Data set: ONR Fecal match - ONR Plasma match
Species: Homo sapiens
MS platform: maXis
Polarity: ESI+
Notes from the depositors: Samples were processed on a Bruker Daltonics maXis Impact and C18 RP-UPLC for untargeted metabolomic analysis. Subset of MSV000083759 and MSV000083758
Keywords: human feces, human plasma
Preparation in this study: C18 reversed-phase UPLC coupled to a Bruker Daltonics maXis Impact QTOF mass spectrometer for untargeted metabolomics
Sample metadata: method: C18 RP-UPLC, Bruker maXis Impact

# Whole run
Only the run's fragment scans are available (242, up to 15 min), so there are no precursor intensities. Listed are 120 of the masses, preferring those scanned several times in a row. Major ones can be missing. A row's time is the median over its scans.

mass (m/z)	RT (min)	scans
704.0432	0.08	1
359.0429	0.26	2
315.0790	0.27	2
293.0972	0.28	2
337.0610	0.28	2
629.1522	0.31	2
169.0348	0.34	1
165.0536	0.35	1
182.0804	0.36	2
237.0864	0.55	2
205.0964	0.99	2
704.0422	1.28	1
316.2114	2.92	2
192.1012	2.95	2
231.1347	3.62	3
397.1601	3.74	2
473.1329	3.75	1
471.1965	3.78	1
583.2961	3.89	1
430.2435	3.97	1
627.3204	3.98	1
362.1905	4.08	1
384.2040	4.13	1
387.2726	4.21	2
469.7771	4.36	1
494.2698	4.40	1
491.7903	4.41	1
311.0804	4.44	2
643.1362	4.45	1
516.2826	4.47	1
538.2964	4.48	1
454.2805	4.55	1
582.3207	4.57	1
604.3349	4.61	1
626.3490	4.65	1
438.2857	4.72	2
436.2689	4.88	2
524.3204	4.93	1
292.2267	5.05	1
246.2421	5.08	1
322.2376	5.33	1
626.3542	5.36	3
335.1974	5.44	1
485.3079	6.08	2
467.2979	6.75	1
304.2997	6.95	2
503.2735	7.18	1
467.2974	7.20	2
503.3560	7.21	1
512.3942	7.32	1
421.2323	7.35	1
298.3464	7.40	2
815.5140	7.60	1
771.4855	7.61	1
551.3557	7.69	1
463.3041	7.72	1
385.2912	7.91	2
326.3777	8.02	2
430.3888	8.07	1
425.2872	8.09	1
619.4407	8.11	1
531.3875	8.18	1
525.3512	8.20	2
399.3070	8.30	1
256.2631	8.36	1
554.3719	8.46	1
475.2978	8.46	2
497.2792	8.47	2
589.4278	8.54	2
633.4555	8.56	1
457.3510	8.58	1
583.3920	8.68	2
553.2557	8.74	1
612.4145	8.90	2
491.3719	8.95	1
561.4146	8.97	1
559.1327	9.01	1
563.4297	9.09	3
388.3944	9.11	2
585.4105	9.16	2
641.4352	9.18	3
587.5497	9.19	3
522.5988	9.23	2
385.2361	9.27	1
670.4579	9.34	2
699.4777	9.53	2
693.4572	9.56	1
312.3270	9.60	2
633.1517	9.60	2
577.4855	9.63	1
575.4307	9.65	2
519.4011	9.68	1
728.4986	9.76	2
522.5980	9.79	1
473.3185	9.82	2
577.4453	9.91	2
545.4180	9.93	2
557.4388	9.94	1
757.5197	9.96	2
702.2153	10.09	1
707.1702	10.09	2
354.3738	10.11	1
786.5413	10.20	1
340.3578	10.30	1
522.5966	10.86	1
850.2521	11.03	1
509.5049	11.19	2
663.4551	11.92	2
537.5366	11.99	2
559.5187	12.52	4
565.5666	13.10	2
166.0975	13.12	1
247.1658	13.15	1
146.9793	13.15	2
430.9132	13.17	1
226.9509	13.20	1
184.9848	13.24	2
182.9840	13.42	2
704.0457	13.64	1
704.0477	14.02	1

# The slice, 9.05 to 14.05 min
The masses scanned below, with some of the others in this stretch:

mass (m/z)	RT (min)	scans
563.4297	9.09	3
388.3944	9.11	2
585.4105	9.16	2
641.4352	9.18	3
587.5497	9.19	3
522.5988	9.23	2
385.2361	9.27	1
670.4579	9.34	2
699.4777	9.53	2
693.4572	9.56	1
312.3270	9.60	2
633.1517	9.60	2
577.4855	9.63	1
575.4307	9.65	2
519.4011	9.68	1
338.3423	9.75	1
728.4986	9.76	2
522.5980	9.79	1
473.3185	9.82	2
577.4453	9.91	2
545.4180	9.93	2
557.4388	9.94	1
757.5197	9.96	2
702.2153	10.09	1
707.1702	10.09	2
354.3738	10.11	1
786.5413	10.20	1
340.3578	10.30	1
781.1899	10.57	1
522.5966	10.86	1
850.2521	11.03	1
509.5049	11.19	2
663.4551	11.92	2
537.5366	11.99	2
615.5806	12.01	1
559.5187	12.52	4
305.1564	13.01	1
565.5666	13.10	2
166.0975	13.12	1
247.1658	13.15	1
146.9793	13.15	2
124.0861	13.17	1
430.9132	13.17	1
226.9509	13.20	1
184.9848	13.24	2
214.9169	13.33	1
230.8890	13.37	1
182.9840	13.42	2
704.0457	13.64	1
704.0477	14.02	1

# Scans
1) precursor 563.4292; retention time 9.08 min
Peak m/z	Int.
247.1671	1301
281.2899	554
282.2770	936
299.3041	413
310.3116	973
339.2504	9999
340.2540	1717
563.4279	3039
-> C32H60NaO6+; most likely C32H60O6 as [M+Na]+. No structure assigned. A better scan would help confirm this. Confidence 0.70.

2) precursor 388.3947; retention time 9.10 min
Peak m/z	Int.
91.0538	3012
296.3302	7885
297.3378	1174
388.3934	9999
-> N-Benzyldimethylstearyl ammonium, CCCCCCCCCCCCCCCCCC[N+](C)(C)Cc1ccccc1 or a close isomer (C27H50N, [M]+). Confidence 0.96. Class: Benzene and substituted derivatives.
Annotated peaks:
91.0538: C7H7+
296.3302: C20H42N+ (loss of C7H8)
388.3934: precursor

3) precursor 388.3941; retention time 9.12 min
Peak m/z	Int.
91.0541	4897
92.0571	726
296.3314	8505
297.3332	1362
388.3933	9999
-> N-Benzyldimethylstearyl ammonium, CCCCCCCCCCCCCCCCCC[N+](C)(C)Cc1ccccc1 or a close isomer (C27H50N, [M]+). Confidence 0.96. Class: Benzene and substituted derivatives.
Annotated peaks:
91.0541: C7H7+
296.3314: C20H42N+ (loss of C7H8)
388.3933: precursor

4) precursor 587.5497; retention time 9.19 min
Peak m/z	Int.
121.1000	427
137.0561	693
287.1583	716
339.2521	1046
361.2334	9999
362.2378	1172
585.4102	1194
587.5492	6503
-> Tentative composition C36H72N2NaO2+. Another ion of the same compound would help confirm this. Some main peaks are unassigned, so the spectrum may be mixed.

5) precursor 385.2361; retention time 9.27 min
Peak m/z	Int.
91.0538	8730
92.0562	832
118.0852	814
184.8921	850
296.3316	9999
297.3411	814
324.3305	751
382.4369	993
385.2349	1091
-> Fragments with one fitting formula: 118.0852 C5H12NO2+, 91.0538 C7H7+. Often a marker: 91.0538 (benzyl or tropylium); isomers are possible.

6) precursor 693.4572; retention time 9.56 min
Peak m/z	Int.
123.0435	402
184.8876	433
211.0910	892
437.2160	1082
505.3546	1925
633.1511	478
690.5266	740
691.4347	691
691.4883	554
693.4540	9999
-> Tentative composition C37H66NaO10+. A better scan would help confirm this.

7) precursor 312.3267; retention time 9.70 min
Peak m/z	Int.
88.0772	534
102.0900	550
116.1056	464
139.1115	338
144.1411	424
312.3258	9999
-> C20H42NO+; most likely C20H41NO as [M+H]+. No structure assigned. Confidence 0.80.
Annotated peaks:
102.0900: C5H12NO+
116.1056: C6H14NO+
139.1115: C9H15O+
312.3258: precursor

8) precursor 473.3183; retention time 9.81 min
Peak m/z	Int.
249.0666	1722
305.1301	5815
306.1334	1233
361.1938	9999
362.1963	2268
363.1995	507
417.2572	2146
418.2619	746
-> C29H46O3P+; most likely C29H45O3P as [M+H]+. No structure assigned.

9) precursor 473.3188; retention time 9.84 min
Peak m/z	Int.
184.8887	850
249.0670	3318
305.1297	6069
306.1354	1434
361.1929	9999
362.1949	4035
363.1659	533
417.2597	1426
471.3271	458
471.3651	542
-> C29H46O3P+; most likely C29H45O3P as [M+H]+. No structure assigned. Confidence 0.94.
Possible structures for C29H45O3P [M+H]+ (probability):
CC(C)(C)c1ccc(OP(C)(=O)Oc2ccc(C(C)(C)C)cc2C(C)(C)C)c(C(C)(C)C)c1, p=0.25
bis(2,4-ditert-butylphenyl) methyl phosphite, COP(Oc1ccc(C(C)(C)C)cc1C(C)(C)C)Oc1ccc(C(C)(C)C)cc1C(C)(C)C, p=0.14
Cc1cc(C(C)(C)C)c(OP(O)Oc2ccc(C(C)(C)C)cc2C(C)(C)C)c(C(C)(C)C)c1, p=0.11
not listed, p=0.50
Annotated peaks:
305.1297: C17H22O3P+
361.1929: C21H30O3P+

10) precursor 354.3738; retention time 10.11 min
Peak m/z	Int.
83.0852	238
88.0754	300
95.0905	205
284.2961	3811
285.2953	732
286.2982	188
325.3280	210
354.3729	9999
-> Fragments with one fitting formula: 88.0754 C4H10NO+, 83.0852 C6H11+.

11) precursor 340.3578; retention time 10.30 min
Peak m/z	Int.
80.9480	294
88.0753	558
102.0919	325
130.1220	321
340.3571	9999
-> [M+H]+ of C22H45NO; a weak lead is Docosanamide, CCCCCCCCCCCCCCCCCCCCCC(N)=O or something close to it. A better scan would help confirm this. Confidence 0.52.
Annotated peaks:
88.0753: C4H10NO+
102.0919: C5H12NO+
130.1220: C7H16NO+
340.3571: precursor

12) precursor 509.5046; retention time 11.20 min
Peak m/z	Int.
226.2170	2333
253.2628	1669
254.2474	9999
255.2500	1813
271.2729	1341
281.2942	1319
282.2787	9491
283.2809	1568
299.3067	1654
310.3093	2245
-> [M+H]+ of C32H64N2O2; a weak lead is N-[2-(tetradecanoylamino)ethyl]hexadecanamide, CCCCCCCCCCCCCCCC(=O)NCCNC(=O)CCCCCCCCCCCCC or something close to it. Confidence 0.50. Class: Fatty Acyls.
Annotated peaks:
253.2628: C16H33N2+
254.2474: C16H32NO+
271.2729: C16H35N2O+
281.2942: C18H37N2+
282.2787: C18H36NO+
310.3093: C20H40NO+

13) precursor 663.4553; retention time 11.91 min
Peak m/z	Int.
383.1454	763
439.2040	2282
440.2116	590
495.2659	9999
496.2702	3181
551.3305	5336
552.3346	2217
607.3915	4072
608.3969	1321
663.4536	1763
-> Tris(2,4-di-tert-butylphenyl)phosphate, C42H63O4P, [M+H]+, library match (level 2). SMILES CC(C)(C)c1ccc(OP(=O)(Oc2ccc(C(C)(C)C)cc2C(C)(C)C)Oc2ccc(C(C)(C)C)cc2C(C)(C)C)c(C(C)(C)C)c1.
Annotated peaks:
495.2659: C30H40O4P+
607.3915: C38H56O4P+ (loss of C4H8)
663.4536: precursor

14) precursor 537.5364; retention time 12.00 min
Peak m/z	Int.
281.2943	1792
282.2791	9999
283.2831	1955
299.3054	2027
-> [M+H]+ of C34H68N2O2; a weak lead is N-[2-(hexadecanoylamino)ethyl]hexadecanamide, CCCCCCCCCCCCCCCC(=O)NCCNC(=O)CCCCCCCCCCCCCCC or something close to it. Confidence 0.55. Class: Fatty Acyls.
Annotated peaks:
281.2943: C18H37N2+
282.2791: C18H36NO+
299.3054: C18H39N2O+

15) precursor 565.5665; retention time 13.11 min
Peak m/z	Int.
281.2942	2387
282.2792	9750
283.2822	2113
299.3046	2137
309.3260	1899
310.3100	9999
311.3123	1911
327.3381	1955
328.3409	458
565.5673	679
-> C36H73N2O2+; most likely C36H72N2O2 as [M+H]+. No structure assigned. Confidence 0.99.
Possible structures for C36H72N2O2 [M+H]+ (probability):
N-[2-(hexadecanoylamino)ethyl]octadecanamide, CCCCCCCCCCCCCCCCCC(=O)NCCNC(=O)CCCCCCCCCCCCCCC, p=0.63
not listed, p=0.37
Annotated peaks:
281.2942: C18H37N2+
282.2792: C18H36NO+
299.3046: C18H39N2O+
309.3260: C20H41N2+
310.3100: C20H40NO+
565.5673: precursor

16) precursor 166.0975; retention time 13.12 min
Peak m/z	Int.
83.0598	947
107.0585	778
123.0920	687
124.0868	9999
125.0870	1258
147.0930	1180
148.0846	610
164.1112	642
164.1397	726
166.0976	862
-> C8H12N3O+; most likely C8H11N3O as [M+H]+. No structure assigned. A better scan would help confirm this. Confidence 0.81.
Annotated peaks:
83.0598: C4H7N2+ (loss of C4H5NO)
107.0585: C6H7N2+ (loss of C2H5NO)
123.0920: C7H11N2+ (loss of HNCO)
124.0868: C6H10N3+ (loss of C2H2O)
166.0976: precursor

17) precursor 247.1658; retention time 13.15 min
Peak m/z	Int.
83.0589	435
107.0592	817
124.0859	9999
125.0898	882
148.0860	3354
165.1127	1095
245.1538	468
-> Tentative composition C12H19N6+. Confidence 0.74.
Annotated peaks:
83.0589: C4H7N2+
107.0592: C6H7N2+
124.0859: C6H10N3+
148.0860: C8H10N3+ (loss of C4H9N3)
165.1127: C8H13N4+ (loss of C4H6N2)

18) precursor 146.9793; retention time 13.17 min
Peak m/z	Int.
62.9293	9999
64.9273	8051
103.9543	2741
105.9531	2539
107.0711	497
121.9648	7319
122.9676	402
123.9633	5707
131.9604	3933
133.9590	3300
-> Likely inorganic or metal-containing ion. Confidence 0.80.

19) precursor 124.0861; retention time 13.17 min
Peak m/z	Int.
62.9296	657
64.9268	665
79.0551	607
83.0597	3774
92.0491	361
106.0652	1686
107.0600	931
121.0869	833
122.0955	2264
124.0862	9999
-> Composition C6H10N3+; not identified further.

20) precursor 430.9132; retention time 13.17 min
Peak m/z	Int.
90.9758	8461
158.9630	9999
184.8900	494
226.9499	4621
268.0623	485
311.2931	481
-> Likely salt cluster ion. Confidence 0.84.

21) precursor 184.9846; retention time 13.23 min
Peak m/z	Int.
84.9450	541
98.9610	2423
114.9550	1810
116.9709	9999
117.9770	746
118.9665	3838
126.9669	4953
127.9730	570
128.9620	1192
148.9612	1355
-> Likely inorganic or metal-containing ion. Confidence 0.80.

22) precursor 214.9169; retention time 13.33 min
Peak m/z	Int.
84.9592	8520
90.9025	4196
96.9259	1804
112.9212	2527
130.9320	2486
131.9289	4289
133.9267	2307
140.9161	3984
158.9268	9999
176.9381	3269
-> Likely inorganic or metal-containing ion. Confidence 0.80.

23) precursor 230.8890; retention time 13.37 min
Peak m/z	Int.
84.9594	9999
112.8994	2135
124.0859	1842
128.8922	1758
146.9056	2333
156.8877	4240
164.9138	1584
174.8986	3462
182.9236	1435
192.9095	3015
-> Likely inorganic or metal-containing ion. Confidence 0.80.

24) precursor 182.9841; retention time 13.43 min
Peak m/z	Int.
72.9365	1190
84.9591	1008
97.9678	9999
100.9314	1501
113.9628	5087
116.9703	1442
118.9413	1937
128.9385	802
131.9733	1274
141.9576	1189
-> Likely inorganic or metal-containing ion. Confidence 0.80.

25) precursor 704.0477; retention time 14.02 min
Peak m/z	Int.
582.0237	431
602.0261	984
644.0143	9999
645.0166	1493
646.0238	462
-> Level 4: C18H20F3N3O23 | [M+H]+.
Annotated peaks:
646.0238: C15H18F2N3O23+ (loss of C3H3F)

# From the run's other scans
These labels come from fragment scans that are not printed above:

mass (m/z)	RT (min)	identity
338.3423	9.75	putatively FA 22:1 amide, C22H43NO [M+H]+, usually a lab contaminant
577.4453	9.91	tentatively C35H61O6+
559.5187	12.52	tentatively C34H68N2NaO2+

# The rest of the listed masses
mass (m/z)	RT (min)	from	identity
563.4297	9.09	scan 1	probably C32H60O6 [M+Na]+
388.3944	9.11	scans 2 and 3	N-Benzyldimethylstearyl ammonium or an isomer, C27H50N [M]+, usually a lab contaminant
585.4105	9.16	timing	probably [M+2Na-H]+ of the molecule that gives 563.4297 (C32H60O6)
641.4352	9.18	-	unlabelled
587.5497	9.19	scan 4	tentatively C36H72N2NaO2+ (the spectrum may be mixed)
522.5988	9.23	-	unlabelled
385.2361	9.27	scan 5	unlabelled
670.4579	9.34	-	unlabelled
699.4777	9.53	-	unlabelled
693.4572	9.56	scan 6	tentatively C37H66NaO10+
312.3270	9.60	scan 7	probably C20H41NO [M+H]+
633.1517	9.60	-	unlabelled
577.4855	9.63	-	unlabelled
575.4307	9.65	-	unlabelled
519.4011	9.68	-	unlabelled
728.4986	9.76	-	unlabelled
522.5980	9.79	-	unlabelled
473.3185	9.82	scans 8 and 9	probably C29H45O3P [M+H]+
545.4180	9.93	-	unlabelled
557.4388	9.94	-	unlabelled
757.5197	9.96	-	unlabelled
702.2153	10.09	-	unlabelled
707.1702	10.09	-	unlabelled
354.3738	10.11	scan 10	unlabelled
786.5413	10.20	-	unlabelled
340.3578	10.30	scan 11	tentatively Docosanamide or an isomer, C22H45NO [M+H]+, usually a lab contaminant
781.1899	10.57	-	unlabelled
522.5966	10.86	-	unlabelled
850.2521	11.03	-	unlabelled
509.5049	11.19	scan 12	tentatively N-[2-(tetradecanoylamino)ethyl]hexadecanamide or an isomer, C32H64N2O2 [M+H]+, usually a lab contaminant
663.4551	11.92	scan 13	putatively Tris(2,4-di-tert-butylphenyl)phosphate, C42H63O4P [M+H]+, usually a lab contaminant
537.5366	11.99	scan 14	tentatively N-[2-(hexadecanoylamino)ethyl]hexadecanamide or an isomer, C34H68N2O2 [M+H]+, usually a lab contaminant
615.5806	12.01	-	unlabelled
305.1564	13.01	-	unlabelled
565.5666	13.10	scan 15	probably C36H72N2O2 [M+H]+
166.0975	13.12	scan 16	probably C8H11N3O [M+H]+
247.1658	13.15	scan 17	tentatively C12H19N6+
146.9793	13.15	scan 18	probably an inorganic or metal-containing ion
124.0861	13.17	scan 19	probably C6H10N3+
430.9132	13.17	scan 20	probably a salt cluster ion
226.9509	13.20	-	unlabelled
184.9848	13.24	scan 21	probably an inorganic or metal-containing ion
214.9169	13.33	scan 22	probably an inorganic or metal-containing ion
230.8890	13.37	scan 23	probably an inorganic or metal-containing ion
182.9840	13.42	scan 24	probably an inorganic or metal-containing ion
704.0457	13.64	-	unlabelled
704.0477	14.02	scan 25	probably C18H20F3N3O23 [M+H]+

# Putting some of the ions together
- At 9.09 min, 2 masses probably come from one molecule, C32H60O6: 563.4297 [M+Na]+ and 585.4105 [M+2Na-H]+.